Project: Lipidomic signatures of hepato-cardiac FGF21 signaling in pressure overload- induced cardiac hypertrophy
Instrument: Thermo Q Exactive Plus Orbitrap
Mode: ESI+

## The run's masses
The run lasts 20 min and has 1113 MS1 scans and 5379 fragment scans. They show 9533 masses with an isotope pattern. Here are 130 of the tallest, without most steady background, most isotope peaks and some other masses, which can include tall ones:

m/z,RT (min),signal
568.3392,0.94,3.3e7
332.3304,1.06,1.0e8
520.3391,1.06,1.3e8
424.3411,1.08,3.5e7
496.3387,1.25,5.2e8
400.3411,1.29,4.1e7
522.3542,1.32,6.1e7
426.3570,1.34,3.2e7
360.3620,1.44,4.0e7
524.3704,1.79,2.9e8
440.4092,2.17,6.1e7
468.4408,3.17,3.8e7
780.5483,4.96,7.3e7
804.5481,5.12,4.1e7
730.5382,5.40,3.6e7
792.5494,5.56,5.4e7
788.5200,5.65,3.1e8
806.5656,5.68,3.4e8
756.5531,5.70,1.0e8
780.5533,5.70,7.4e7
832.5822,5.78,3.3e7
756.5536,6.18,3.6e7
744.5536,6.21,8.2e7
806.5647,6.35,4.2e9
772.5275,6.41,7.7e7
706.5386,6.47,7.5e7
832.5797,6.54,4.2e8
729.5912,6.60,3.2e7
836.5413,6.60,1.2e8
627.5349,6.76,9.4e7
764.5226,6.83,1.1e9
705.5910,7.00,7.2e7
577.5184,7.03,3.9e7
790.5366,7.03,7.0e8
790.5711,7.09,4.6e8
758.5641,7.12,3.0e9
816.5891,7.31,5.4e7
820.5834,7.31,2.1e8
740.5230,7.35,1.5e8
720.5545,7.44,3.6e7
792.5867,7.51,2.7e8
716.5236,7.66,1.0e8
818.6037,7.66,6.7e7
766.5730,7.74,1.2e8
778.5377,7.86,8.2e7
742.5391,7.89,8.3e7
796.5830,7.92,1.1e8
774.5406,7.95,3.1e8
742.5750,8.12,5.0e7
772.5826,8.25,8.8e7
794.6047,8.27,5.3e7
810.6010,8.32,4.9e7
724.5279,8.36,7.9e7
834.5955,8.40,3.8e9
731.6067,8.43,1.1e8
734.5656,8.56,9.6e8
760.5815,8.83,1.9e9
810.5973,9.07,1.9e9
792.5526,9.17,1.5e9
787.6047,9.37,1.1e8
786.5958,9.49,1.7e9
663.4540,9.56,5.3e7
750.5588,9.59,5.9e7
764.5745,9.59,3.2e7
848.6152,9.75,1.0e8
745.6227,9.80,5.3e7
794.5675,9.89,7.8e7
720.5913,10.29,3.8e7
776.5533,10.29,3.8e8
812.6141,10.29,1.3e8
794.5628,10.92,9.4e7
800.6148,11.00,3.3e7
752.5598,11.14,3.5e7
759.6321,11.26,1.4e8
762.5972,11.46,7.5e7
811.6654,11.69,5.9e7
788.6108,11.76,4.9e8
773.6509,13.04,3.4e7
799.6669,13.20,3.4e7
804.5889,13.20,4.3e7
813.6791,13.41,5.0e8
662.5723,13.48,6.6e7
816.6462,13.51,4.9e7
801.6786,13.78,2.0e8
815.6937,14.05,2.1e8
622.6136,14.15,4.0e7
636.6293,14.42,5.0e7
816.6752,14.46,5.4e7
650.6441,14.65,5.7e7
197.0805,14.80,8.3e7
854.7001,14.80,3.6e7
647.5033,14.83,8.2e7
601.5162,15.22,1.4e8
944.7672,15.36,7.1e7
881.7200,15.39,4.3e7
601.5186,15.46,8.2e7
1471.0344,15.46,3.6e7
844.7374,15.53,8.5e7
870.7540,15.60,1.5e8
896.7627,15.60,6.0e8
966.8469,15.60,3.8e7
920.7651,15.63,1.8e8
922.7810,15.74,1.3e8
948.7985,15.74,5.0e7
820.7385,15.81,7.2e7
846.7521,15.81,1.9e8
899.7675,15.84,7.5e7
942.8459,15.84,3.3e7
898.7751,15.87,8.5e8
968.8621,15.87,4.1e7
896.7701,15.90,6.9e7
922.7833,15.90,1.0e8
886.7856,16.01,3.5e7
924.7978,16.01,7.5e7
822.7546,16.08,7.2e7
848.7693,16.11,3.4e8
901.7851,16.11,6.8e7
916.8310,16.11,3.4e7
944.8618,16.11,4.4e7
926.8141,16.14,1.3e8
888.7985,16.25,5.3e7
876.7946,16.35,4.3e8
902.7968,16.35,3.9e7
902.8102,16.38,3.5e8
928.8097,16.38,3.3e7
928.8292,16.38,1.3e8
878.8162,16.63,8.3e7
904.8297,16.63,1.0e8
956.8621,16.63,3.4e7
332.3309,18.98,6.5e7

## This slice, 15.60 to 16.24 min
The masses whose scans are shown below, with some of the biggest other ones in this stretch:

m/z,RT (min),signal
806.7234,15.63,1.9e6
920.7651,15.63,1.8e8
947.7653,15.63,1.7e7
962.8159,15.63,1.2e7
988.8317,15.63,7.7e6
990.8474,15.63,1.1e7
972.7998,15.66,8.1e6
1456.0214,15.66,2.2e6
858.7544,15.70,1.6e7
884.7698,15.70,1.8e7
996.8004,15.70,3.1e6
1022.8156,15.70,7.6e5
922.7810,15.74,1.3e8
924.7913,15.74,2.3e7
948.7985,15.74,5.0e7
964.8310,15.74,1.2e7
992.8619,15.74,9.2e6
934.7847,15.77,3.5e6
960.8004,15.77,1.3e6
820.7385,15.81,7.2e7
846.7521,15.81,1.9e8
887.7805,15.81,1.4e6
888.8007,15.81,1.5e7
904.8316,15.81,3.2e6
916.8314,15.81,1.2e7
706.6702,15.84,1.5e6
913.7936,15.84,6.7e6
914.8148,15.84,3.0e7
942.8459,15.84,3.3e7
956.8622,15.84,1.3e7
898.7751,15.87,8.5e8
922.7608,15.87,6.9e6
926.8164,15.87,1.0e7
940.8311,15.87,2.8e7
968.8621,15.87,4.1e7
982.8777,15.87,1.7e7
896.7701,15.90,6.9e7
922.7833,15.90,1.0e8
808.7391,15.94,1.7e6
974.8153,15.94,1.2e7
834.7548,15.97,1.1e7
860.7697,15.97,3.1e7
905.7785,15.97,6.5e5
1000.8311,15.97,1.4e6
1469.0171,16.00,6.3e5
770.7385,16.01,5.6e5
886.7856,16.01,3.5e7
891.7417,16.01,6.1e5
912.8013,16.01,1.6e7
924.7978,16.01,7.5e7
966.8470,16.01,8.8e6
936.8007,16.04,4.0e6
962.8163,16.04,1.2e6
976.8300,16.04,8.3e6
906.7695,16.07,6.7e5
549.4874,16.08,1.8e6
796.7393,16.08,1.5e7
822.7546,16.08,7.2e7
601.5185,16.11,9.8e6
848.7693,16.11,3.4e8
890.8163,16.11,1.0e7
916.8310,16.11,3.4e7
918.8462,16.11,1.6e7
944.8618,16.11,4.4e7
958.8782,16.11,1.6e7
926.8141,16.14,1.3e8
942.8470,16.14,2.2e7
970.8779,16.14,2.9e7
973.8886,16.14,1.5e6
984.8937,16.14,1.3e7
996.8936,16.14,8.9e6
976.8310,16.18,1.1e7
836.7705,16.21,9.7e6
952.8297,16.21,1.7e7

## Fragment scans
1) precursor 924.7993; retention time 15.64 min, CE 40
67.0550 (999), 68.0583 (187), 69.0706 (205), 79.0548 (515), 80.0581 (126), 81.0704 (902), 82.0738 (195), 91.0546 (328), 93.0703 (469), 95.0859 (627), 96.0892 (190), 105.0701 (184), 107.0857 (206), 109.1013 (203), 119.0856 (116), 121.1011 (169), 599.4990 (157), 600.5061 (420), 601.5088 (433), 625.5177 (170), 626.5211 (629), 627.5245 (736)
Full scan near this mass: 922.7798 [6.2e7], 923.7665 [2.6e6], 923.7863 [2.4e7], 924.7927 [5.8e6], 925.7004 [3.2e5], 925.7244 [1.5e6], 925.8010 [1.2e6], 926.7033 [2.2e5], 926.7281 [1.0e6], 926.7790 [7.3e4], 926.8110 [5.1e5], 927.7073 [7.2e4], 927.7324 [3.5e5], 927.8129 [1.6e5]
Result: Ion formula C59H106NO6+; adduct and structure open. Confidence 0.90.
Peak assignments:
  627.5245 C40H69NO4+•
  625.5177 C41H69O4+
  601.5088 C38H67NO4+•
  121.1011 C9H13+
  119.0856 C9H11+
  109.1013 C8H13+
  107.0857 C8H11+
  105.0701 C8H9+
  95.0859 C7H11+
  93.0703 C7H9+
  91.0546 C7H7+
  81.0704 C6H9+
  79.0548 C6H7+
  69.0706 C5H9+
  67.0550 C5H7+

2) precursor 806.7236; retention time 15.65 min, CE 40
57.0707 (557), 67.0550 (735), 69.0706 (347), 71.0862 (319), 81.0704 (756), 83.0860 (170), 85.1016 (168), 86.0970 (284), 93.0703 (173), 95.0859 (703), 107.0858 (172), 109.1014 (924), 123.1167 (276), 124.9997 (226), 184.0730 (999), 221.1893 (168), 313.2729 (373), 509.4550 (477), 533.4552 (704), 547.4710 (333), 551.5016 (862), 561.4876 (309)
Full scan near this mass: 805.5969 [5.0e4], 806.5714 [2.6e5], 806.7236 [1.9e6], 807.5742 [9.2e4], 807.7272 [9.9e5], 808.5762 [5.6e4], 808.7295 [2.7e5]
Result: The ion is best explained as C50H96NO6+.
Peak assignments:
  561.4876 C36H65O4+
  547.4710 C35H63O4+
  533.4552 C34H61O4+
  509.4550 C32H61O4+
  313.2729 C19H37O3+
  123.1167 C9H15+
  109.1014 C8H13+
  107.0858 C8H11+
  95.0859 C7H11+
  93.0703 C7H9+
  86.0970 C5H12N+
  85.1016 C6H13+
  83.0860 C6H11+
  81.0704 C6H9+
  71.0862 C5H11+
  69.0706 C5H9+
  67.0550 C5H7+
  57.0707 C4H9+

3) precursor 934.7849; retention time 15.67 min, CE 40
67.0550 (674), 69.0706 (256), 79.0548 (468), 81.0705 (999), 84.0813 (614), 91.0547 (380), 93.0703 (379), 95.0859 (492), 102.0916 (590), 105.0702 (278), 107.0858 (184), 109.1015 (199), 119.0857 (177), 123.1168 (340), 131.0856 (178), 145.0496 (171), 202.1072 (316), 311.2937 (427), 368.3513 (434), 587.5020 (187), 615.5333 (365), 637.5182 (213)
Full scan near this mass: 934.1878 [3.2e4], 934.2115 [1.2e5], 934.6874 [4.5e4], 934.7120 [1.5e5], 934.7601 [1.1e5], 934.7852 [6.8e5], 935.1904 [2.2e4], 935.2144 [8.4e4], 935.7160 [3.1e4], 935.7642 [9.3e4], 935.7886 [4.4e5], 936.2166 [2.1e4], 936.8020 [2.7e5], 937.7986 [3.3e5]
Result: Ion formula C60H104NO6+; adduct and structure open. Confidence 0.93.
Peak assignments:
  637.5182 C42H69O4+
  615.5333 C40H71O4+
  587.5020 C38H67O4+
  368.3513 C23H46NO2+
  311.2937 C20H39O2+
  202.1072 C9H16NO4+
  145.0496 C6H9O4+
  131.0856 C10H11+
  123.1168 C9H15+
  119.0857 C9H11+
  109.1015 C8H13+
  107.0858 C8H11+
  105.0702 C8H9+
  95.0859 C7H11+
  93.0703 C7H9+
  91.0547 C7H7+
  81.0705 C6H9+
  79.0548 C6H7+
  69.0706 C5H9+
  67.0550 C5H7+

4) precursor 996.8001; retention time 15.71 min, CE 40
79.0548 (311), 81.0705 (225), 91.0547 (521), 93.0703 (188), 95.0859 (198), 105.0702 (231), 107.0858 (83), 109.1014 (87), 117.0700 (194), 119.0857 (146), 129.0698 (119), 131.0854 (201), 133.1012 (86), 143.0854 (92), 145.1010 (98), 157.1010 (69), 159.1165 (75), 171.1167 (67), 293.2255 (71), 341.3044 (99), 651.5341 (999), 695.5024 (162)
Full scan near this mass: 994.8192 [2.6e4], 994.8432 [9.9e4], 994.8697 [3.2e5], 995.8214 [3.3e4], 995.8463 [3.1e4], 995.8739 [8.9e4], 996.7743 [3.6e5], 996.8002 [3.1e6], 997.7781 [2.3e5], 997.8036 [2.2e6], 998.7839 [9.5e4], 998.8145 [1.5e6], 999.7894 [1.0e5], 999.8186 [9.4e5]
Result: Ion formula C63H107NNaO6+; adduct and structure open. Another ion of the same compound would help confirm this. Confidence 0.96.
Peak assignments:
  695.5024 C45H68NaO4+
  341.3044 C21H41O3+
  171.1167 C13H15+
  159.1165 C12H15+
  157.1010 C12H13+
  145.1010 C11H13+
  143.0854 C11H11+
  133.1012 C10H13+
  131.0854 C10H11+
  129.0698 C10H9+
  119.0857 C9H11+
  117.0700 C9H9+
  109.1014 C8H13+
  107.0858 C8H11+
  105.0702 C8H9+
  95.0859 C7H11+
  93.0703 C7H9+
  91.0547 C7H7+
  81.0705 C6H9+
  79.0548 C6H7+

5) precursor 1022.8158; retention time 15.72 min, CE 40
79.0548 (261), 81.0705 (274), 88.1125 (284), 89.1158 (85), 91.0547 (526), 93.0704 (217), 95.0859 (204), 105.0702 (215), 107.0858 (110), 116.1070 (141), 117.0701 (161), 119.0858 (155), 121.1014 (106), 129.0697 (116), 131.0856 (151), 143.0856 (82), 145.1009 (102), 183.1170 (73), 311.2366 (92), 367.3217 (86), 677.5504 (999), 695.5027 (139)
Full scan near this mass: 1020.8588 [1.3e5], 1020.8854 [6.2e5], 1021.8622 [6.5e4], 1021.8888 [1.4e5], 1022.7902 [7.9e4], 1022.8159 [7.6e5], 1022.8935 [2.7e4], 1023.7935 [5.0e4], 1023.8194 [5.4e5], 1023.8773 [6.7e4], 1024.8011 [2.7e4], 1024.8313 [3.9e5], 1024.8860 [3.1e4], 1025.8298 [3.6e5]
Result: Ion formula C67H108NO6+; adduct and structure open. Confidence 0.99. Likely class: Glycerolipids.
Peak assignments:
  695.5027 C47H67O4+
  677.5504 C45H73O4+
  367.3217 C23H43O3+
  311.2366 C22H31O+
  183.1170 C14H15+
  145.1009 C11H13+
  143.0856 C11H11+
  131.0856 C10H11+
  129.0697 C10H9+
  121.1014 C9H13+
  119.0858 C9H11+
  117.0701 C9H9+
  107.0858 C8H11+
  105.0702 C8H9+
  95.0859 C7H11+
  93.0704 C7H9+
  91.0547 C7H7+
  81.0705 C6H9+
  79.0548 C6H7+

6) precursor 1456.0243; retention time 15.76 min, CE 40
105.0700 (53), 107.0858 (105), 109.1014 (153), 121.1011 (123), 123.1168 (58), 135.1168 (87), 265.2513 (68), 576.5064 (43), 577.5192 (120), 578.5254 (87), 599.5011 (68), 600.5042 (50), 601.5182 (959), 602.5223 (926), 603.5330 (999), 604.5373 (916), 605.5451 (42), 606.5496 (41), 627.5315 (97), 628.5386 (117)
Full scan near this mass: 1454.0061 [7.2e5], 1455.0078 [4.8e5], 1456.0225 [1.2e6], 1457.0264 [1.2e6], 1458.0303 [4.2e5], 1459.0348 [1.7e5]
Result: Tentative composition C81H149O17P2+. Another ion of the same compound would help confirm this. Some main peaks are unassigned, so the spectrum may be mixed.

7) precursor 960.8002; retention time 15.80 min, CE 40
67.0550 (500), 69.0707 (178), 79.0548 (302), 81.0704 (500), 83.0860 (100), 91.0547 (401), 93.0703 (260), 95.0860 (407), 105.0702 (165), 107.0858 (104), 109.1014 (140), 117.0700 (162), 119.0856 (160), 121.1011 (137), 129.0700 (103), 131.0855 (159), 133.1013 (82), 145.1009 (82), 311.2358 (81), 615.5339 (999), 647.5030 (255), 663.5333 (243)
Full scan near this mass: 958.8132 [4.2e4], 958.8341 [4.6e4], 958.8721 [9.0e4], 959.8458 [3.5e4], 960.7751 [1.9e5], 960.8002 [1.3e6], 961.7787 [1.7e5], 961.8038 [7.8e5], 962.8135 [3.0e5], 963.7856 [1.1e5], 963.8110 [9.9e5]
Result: C62H106NO6+; most likely C62H102O6 as [M+NH4]+. No structure assigned. Confidence 0.98. Likely class: Glycerolipids.
Peak assignments:
  663.5333 C44H71O4+
  647.5030 C43H67O4+
  615.5339 C40H71O4+
  145.1009 C11H13+
  133.1013 C10H13+
  131.0855 C10H11+
  129.0700 C10H9+
  121.1011 C9H13+
  119.0856 C9H11+
  117.0700 C9H9+
  109.1014 C8H13+
  107.0858 C8H11+
  105.0702 C8H9+
  95.0860 C7H11+
  93.0703 C7H9+
  91.0547 C7H7+
  83.0860 C6H11+
  81.0704 C6H9+
  79.0548 C6H7+
  69.0707 C5H9+
  67.0550 C5H7+

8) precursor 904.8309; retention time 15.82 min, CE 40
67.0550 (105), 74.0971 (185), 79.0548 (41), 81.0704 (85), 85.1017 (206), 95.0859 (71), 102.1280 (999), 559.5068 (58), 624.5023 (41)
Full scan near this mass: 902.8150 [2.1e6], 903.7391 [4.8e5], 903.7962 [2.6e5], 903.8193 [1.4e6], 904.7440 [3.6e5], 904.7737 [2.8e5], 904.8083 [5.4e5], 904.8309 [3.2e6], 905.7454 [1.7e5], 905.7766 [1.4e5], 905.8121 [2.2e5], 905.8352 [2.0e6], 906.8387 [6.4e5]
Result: Ion formula C57H110NO6+; adduct and structure open. Confidence 0.96. Likely class: Glycerolipids.
Peak assignments:
  559.5068 C37H67O3+
  95.0859 C7H11+
  85.1017 C6H13+
  81.0704 C6H9+
  79.0548 C6H7+
  67.0550 C5H7+

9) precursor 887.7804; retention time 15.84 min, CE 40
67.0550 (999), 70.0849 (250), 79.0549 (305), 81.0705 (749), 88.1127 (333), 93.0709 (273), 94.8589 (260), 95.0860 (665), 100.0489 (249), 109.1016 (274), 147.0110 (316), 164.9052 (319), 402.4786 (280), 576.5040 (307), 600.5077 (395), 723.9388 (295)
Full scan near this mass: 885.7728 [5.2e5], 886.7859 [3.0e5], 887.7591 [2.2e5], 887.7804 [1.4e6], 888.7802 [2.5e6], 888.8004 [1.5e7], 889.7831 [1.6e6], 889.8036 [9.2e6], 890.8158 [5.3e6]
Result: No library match. Formula: undetermined. Fragments with one fitting formula: 109.1016 C8H13+, 95.0860 C7H11+, 93.0709 C7H9+, 88.1127 C5H14N+, 81.0705 C6H9+, 79.0549 C6H7+, 67.0550 C5H7+.

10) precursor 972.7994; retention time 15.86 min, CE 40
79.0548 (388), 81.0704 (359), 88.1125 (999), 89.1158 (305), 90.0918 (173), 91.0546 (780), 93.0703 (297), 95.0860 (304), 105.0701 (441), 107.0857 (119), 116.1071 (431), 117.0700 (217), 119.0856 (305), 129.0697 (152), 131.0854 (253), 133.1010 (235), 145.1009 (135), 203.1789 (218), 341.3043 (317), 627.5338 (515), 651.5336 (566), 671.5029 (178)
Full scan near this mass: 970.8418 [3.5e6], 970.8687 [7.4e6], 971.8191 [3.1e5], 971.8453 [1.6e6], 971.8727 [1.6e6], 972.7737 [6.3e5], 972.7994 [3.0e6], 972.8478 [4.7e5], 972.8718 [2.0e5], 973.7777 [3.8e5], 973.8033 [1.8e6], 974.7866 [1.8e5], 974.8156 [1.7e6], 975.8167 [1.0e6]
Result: Ion formula C63H106NO6+; adduct and structure open. Confidence 0.99. Likely class: Glycerolipids.
Peak assignments:
  671.5029 C45H67O4+
  651.5336 C43H71O4+
  627.5338 C41H71O4+
  341.3043 C21H41O3+
  203.1789 C15H23+
  145.1009 C11H13+
  133.1010 C10H13+
  131.0854 C10H11+
  129.0697 C10H9+
  119.0856 C9H11+
  117.0700 C9H9+
  107.0857 C8H11+
  105.0701 C8H9+
  95.0860 C7H11+
  93.0703 C7H9+
  91.0546 C7H7+
  81.0704 C6H9+
  79.0548 C6H7+

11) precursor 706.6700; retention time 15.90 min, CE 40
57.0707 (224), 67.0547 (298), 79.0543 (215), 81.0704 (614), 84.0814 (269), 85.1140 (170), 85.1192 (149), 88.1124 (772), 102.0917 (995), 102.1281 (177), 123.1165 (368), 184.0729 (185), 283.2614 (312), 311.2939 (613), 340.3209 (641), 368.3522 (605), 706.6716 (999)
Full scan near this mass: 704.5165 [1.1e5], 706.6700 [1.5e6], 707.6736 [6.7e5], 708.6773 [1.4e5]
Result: The ion is best explained as C45H88NO4+.
Peak assignments:
  706.6716 precursor
  368.3522 C23H46NO2+
  340.3209 C21H42NO2+
  311.2939 C20H39O2+
  123.1165 C9H15+
  81.0704 C6H9+
  79.0543 C6H7+
  67.0547 C5H7+
  57.0707 C4H9+

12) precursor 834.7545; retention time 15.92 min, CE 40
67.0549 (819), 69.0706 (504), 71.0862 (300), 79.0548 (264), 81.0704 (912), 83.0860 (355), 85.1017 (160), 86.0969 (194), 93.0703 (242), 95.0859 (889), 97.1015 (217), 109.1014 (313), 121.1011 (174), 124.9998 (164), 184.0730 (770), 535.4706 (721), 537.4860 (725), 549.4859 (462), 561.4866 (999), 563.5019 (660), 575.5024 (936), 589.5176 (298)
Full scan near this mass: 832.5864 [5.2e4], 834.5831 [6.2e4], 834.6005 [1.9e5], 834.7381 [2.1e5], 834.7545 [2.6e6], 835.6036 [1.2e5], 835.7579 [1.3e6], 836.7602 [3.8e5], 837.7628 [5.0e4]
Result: Formula only (level 4): ion C52H100NO6+; adduct uncertain.
Peak assignments:
  589.5176 C38H69O4+
  575.5024 C37H67O4+
  563.5019 C36H67O4+
  561.4866 C36H65O4+
  535.4706 C34H63O4+
  121.1011 C9H13+
  109.1014 C8H13+
  97.1015 C7H13+
  95.0859 C7H11+
  93.0703 C7H9+
  86.0969 C5H12N+
  85.1017 C6H13+
  83.0860 C6H11+
  81.0704 C6H9+
  79.0548 C6H7+
  71.0862 C5H11+
  69.0706 C5H9+
  67.0549 C5H7+

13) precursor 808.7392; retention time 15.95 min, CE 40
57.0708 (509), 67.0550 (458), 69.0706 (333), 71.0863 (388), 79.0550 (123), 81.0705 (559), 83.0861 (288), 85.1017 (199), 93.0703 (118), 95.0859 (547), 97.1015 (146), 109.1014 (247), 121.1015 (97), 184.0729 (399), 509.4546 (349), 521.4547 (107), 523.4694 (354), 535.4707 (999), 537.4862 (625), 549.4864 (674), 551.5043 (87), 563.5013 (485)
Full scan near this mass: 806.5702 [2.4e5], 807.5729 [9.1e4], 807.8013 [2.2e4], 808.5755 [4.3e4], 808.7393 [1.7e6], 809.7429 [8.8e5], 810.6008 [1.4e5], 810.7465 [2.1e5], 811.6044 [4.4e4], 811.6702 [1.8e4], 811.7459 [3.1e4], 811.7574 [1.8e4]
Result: [M+NH4]+ of TG 47:1, C50H94O6 (rule-based lipid annotation).
Peak assignments:
  551.5043 C35H67O4+
  549.4864 C35H65O4+
  537.4862 C34H65O4+
  535.4707 C34H63O4+
  121.1015 C9H13+
  109.1014 C8H13+
  97.1015 C7H13+
  95.0859 C7H11+
  93.0703 C7H9+
  85.1017 C6H13+
  83.0861 C6H11+
  81.0705 C6H9+
  79.0550 C6H7+
  71.0863 C5H11+
  69.0706 C5H9+
  67.0550 C5H7+
  57.0708 C4H9+

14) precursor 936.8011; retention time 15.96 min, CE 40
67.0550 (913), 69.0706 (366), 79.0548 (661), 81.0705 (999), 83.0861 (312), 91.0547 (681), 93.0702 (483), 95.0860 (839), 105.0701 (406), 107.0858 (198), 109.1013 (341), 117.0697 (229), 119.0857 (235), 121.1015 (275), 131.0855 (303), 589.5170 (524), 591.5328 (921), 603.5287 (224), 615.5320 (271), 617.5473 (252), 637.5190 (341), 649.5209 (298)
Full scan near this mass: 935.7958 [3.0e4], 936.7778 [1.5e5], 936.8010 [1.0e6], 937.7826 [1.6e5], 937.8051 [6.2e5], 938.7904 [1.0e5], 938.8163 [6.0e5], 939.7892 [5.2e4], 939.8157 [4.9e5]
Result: C60H106NO6+; most likely C60H102O6 as [M+NH4]+. No structure assigned. Confidence 0.98. Likely class: Glycerolipids.
Peak assignments:
  649.5209 C43H69O4+
  637.5190 C42H69O4+
  131.0855 C10H11+
  121.1015 C9H13+
  119.0857 C9H11+
  117.0697 C9H9+
  109.1013 C8H13+
  107.0858 C8H11+
  105.0701 C8H9+
  95.0860 C7H11+
  93.0702 C7H9+
  91.0547 C7H7+
  83.0861 C6H11+
  81.0705 C6H9+
  79.0548 C6H7+
  69.0706 C5H9+
  67.0550 C5H7+

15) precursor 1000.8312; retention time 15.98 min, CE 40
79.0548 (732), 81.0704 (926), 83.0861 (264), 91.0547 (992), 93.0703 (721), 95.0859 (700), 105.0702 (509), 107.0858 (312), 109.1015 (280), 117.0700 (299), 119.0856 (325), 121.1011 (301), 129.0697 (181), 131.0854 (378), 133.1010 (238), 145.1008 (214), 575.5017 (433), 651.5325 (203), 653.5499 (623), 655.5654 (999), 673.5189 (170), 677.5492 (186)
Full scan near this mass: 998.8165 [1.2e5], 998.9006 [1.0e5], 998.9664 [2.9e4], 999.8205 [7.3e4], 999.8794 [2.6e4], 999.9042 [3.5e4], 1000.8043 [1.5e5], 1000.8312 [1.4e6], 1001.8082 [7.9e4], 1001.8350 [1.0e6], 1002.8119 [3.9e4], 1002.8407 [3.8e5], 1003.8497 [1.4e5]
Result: Tentative composition C65H110NO6+.
Peak assignments:
  677.5492 C45H73O4+
  673.5189 C45H69O4+
  655.5654 C43H75O4+
  653.5499 C43H73O4+
  575.5017 C37H67O4+
  145.1008 C11H13+
  133.1010 C10H13+
  131.0854 C10H11+
  129.0697 C10H9+
  121.1011 C9H13+
  119.0856 C9H11+
  117.0700 C9H9+
  109.1015 C8H13+
  107.0858 C8H11+
  105.0702 C8H9+
  95.0859 C7H11+
  93.0703 C7H9+
  91.0547 C7H7+
  83.0861 C6H11+
  81.0704 C6H9+
  79.0548 C6H7+

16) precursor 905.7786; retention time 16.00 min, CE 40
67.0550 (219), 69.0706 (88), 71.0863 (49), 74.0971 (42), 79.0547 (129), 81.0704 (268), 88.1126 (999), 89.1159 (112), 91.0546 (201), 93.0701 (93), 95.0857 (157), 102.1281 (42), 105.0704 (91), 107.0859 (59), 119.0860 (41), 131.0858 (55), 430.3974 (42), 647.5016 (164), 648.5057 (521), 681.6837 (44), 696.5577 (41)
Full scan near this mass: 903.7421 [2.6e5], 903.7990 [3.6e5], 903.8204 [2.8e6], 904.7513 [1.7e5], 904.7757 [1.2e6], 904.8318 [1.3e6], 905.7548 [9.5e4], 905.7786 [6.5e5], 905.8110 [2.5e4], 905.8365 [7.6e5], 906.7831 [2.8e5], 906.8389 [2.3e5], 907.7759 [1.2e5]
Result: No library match. Formula: undetermined. Fragments with one fitting formula: 131.0858 C10H11+, 107.0859 C8H11+, 105.0704 C8H9+, 95.0857 C7H11+, 93.0701 C7H9+, 91.0546 C7H7+, 88.1126 C5H14N+, 81.0704 C6H9+, 79.0547 C6H7+, 69.0706 C5H9+, 67.0550 C5H7+. Possible markers: 91.0546 (benzyl or tropylium). The spectrum may be mixed.

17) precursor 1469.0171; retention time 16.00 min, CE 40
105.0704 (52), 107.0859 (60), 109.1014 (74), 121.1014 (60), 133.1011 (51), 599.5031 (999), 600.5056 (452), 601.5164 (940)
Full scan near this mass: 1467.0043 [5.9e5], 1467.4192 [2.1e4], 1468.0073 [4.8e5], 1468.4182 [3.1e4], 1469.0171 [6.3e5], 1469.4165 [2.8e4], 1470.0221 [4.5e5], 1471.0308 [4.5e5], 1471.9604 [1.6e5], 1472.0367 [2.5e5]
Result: Ion formula C81H148NO17P2+; adduct and structure open. Some main peaks are unassigned, so the spectrum may be mixed.

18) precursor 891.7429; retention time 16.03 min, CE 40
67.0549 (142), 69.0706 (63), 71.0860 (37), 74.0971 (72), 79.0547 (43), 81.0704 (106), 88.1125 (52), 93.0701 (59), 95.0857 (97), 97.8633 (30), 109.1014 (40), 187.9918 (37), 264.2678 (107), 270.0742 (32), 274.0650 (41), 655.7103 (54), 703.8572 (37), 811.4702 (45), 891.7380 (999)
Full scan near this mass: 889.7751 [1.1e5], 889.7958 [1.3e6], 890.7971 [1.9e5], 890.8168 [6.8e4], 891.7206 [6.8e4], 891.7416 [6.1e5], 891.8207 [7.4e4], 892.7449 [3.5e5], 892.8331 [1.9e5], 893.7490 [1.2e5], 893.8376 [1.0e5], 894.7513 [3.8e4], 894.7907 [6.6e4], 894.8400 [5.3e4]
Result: Tentative composition C56H100NaO6+.
Peak assignments:
  891.7380 precursor
  109.1014 C8H13+
  95.0857 C7H11+
  93.0701 C7H9+
  81.0704 C6H9+
  79.0547 C6H7+
  71.0860 C5H11+
  69.0706 C5H9+
  67.0549 C5H7+

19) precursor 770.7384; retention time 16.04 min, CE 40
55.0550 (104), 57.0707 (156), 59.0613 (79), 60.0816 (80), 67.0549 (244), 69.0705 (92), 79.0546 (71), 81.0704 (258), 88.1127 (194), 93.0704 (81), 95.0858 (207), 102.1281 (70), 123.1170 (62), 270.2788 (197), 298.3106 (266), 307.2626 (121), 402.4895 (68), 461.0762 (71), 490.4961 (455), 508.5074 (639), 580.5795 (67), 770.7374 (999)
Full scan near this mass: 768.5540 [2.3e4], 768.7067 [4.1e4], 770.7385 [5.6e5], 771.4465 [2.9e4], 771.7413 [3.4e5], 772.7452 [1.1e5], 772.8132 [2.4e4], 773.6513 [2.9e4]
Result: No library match. Formula: undetermined. Fragments with one fitting formula: 123.1170 C9H15+, 102.1281 C6H16N+, 95.0858 C7H11+, 93.0704 C7H9+, 88.1127 C5H14N+, 81.0704 C6H9+, 79.0546 C6H7+, 69.0705 C5H9+, 67.0549 C5H7+, 60.0816 C3H10N+, 59.0613 C2H7N2+, 57.0707 C4H9+, 55.0550 C4H7+.

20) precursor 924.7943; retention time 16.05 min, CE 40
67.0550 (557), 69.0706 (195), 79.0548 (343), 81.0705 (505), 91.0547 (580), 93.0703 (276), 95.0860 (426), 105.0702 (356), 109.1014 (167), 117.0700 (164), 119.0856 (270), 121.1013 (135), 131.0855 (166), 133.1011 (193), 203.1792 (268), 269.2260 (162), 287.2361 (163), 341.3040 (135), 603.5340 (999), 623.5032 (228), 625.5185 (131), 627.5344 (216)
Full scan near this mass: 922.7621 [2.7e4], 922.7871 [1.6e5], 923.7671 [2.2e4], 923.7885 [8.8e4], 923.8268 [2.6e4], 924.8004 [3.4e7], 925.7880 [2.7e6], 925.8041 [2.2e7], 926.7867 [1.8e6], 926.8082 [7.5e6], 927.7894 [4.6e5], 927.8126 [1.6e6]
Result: Tentative composition C59H106NO6+.
Peak assignments:
  627.5344 C41H71O4+
  625.5185 C41H69O4+
  623.5032 C41H67O4+
  603.5340 C39H71O4+
  341.3040 C21H41O3+
  287.2361 C20H31O+
  269.2260 C20H29+
  203.1792 C15H23+
  133.1011 C10H13+
  131.0855 C10H11+
  121.1013 C9H13+
  119.0856 C9H11+
  117.0700 C9H9+
  109.1014 C8H13+
  105.0702 C8H9+
  95.0860 C7H11+
  93.0703 C7H9+
  91.0547 C7H7+
  81.0705 C6H9+
  79.0548 C6H7+
  69.0706 C5H9+
  67.0550 C5H7+

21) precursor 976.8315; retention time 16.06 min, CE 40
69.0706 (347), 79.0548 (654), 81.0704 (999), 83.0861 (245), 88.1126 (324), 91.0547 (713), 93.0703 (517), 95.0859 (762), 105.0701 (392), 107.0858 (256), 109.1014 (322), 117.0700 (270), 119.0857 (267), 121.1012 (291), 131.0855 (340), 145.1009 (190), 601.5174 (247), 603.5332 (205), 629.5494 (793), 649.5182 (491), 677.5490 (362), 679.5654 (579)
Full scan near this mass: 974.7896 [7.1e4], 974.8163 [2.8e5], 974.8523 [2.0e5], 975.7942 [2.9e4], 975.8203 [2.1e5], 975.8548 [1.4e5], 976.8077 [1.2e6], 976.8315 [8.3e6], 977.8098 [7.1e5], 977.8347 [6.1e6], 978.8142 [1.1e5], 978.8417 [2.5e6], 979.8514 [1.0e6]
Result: Ion formula C63H110NO6+; adduct and structure open. Confidence 0.99. Likely class: Glycerolipids.
Peak assignments:
  679.5654 C45H75O4+
  677.5490 C45H73O4+
  649.5182 C43H69O4+
  629.5494 C41H73O4+
  603.5332 C39H71O4+
  601.5174 C39H69O4+
  145.1009 C11H13+
  131.0855 C10H11+
  121.1012 C9H13+
  119.0857 C9H11+
  117.0700 C9H9+
  109.1014 C8H13+
  107.0858 C8H11+
  105.0701 C8H9+
  95.0859 C7H11+
  93.0703 C7H9+
  91.0547 C7H7+
  83.0861 C6H11+
  81.0704 C6H9+
  79.0548 C6H7+
  69.0706 C5H9+

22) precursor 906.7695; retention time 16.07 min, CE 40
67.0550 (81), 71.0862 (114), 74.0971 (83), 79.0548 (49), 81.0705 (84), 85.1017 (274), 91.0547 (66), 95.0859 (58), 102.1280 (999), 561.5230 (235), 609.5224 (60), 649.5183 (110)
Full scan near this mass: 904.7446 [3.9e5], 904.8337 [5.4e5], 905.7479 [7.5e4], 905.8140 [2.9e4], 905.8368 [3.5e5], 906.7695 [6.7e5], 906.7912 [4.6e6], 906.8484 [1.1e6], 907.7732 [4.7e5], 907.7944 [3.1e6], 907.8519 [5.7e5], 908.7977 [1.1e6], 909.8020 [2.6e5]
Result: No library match. Formula: undetermined. Fragments with one fitting formula: 102.1280 C6H16N+, 95.0859 C7H11+, 91.0547 C7H7+, 85.1017 C6H13+, 81.0705 C6H9+, 74.0971 C4H12N+, 71.0862 C5H11+, 67.0550 C5H7+. The spectrum may be mixed.

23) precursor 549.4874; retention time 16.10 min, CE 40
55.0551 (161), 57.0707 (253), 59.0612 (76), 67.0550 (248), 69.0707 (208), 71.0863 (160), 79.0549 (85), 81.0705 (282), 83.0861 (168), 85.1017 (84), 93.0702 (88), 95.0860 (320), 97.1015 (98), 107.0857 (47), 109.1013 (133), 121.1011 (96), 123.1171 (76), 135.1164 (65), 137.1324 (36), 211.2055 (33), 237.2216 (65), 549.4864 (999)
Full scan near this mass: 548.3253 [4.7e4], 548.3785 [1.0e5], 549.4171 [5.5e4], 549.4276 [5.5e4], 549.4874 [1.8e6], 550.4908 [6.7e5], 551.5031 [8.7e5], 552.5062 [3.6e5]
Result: Ion formula C35H65O4+; adduct and structure open. Confidence 1.00. Likely class: Glycerolipids.
Peak assignments:
  549.4864 precursor
  237.2216 C16H29O+
  211.2055 C14H27O+
  137.1324 C10H17+
  135.1164 C10H15+
  123.1171 C9H15+
  121.1011 C9H13+
  109.1013 C8H13+
  107.0857 C8H11+
  97.1015 C7H13+
  95.0860 C7H11+
  93.0702 C7H9+
  85.1017 C6H13+
  83.0861 C6H11+
  81.0705 C6H9+
  79.0549 C6H7+
  71.0863 C5H11+
  69.0707 C5H9+
  67.0550 C5H7+
  57.0707 C4H9+
  55.0551 C4H7+

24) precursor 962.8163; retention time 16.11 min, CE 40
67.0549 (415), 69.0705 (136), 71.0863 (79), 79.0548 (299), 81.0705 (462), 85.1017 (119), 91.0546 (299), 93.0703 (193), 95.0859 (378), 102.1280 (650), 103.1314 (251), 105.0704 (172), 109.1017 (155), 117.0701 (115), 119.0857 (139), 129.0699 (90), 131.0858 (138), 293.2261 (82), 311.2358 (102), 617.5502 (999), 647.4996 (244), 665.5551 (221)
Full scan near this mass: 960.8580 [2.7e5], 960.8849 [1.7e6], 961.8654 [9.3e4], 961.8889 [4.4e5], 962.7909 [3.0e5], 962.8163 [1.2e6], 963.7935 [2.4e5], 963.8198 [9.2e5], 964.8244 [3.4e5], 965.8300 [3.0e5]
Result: Ion formula C62H108NO6+; adduct and structure open. Confidence 0.98. Likely class: Glycerolipids.
Peak assignments:
  665.5551 C44H73O4+
  617.5502 C40H73O4+
  293.2261 C22H29+
  131.0858 C10H11+
  129.0699 C10H9+
  119.0857 C9H11+
  117.0701 C9H9+
  109.1017 C8H13+
  105.0704 C8H9+
  95.0859 C7H11+
  93.0703 C7H9+
  91.0546 C7H7+
  85.1017 C6H13+
  81.0705 C6H9+
  79.0548 C6H7+
  71.0863 C5H11+
  69.0705 C5H9+
  67.0549 C5H7+

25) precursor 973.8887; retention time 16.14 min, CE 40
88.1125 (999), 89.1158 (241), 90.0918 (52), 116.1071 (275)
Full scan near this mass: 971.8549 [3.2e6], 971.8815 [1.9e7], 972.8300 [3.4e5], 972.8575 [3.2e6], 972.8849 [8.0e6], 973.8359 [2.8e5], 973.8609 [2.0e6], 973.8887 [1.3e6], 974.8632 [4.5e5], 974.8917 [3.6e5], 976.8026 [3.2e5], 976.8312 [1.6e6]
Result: Ion formula C61H117N2O6+; adduct and structure open. Another ion of the same compound would help confirm this. Confidence 0.93.
Peak assignments:
  116.1071 C6H14NO+
  90.0918 C4H12NO+
  88.1125 C5H14N+

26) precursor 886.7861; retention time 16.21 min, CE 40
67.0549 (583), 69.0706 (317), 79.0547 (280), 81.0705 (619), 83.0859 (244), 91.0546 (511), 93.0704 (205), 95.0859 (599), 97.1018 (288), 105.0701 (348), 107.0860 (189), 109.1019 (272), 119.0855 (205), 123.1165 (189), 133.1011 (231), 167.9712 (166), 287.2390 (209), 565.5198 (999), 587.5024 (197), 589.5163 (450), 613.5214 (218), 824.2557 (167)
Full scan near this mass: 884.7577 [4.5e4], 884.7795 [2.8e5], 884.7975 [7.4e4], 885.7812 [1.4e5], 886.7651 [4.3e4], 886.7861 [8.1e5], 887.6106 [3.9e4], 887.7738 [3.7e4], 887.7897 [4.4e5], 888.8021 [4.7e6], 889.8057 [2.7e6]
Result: C56H104NO6+; most likely C56H100O6 as [M+NH4]+. No structure assigned. Confidence 0.94. Likely class: Glycerolipids.
Peak assignments:
  613.5214 C40H69O4+
  587.5024 C38H67O4+
  565.5198 C36H69O4+
  287.2390 C20H31O+
  133.1011 C10H13+
  123.1165 C9H15+
  119.0855 C9H11+
  109.1019 C8H13+
  107.0860 C8H11+
  105.0701 C8H9+
  97.1018 C7H13+
  95.0859 C7H11+
  93.0704 C7H9+
  91.0546 C7H7+
  83.0859 C6H11+
  81.0705 C6H9+
  79.0547 C6H7+
  69.0706 C5H9+
  67.0549 C5H7+

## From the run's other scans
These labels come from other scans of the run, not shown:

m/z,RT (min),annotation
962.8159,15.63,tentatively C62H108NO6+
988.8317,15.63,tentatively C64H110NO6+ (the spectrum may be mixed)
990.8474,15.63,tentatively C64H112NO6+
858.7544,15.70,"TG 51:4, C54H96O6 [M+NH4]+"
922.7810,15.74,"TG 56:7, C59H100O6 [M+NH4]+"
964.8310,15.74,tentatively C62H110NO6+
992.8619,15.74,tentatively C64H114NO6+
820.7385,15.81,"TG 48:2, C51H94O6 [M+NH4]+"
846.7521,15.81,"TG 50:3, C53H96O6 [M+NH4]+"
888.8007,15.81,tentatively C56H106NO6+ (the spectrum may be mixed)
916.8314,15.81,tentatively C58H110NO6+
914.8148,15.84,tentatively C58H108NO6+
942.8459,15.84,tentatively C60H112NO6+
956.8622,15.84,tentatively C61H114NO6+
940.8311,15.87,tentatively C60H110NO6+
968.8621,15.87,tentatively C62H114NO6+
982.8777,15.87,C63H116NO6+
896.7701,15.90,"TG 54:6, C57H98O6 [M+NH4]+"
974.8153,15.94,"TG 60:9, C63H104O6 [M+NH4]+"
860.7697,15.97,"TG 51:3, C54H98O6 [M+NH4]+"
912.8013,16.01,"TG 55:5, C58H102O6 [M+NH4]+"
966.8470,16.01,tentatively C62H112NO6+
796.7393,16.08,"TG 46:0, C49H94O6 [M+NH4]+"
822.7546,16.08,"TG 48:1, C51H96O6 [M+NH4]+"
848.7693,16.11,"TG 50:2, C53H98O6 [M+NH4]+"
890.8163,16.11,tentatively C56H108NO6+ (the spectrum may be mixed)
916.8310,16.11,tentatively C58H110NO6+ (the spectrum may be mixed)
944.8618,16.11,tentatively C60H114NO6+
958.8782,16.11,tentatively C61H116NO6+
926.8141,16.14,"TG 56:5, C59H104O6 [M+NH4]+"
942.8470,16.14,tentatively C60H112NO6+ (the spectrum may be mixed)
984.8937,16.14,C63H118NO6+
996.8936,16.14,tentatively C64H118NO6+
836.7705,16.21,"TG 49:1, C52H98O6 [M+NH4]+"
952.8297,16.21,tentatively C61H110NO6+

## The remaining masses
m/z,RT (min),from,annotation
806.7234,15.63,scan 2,C50H96NO6+
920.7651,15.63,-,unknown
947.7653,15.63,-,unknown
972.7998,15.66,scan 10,C63H106NO6+
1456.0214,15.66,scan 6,tentatively C81H149O17P2+ (the spectrum may be mixed)
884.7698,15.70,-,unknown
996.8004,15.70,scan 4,probably C63H107NNaO6+
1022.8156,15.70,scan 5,C67H108NO6+
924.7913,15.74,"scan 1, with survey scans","probably an isotope peak of 922.7810, and not the ion that its scan alone suggests"
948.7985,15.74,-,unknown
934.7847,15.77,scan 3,C60H104NO6+
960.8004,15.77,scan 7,probably C62H102O6 [M+NH4]+
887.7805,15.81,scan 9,unknown
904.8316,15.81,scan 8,C57H110NO6+
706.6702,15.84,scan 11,C45H88NO4+
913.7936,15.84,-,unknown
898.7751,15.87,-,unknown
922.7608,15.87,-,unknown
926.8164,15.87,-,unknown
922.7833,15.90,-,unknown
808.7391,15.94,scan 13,"TG 47:1, C50H94O6 [M+NH4]+"
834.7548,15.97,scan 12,C52H100NO6+
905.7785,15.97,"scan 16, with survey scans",probably an isotope peak of 904.7754
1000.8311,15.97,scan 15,tentatively C65H110NO6+
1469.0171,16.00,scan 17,probably C81H148NO17P2+ (the spectrum may be mixed)
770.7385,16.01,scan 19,unknown
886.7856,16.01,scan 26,probably C56H100O6 [M+NH4]+
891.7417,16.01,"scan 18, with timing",probably [M+Na]+ of the molecule that gives 886.7856 (C56H100O6)
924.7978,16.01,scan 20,tentatively C59H106NO6+
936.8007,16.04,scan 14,probably C60H102O6 [M+NH4]+
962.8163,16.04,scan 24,C62H108NO6+
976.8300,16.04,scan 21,C63H110NO6+
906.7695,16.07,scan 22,unknown
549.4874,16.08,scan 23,C35H65O4+
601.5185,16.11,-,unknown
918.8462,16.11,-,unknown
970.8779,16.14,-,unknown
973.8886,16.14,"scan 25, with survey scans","probably an isotope peak of 970.8779, and not the ion that its scan alone suggests"
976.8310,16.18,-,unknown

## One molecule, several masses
- At 16.01 min, 2 masses probably come from one molecule, C56H100O6: 886.7856 [M+NH4]+ and 891.7417 [M+Na]+.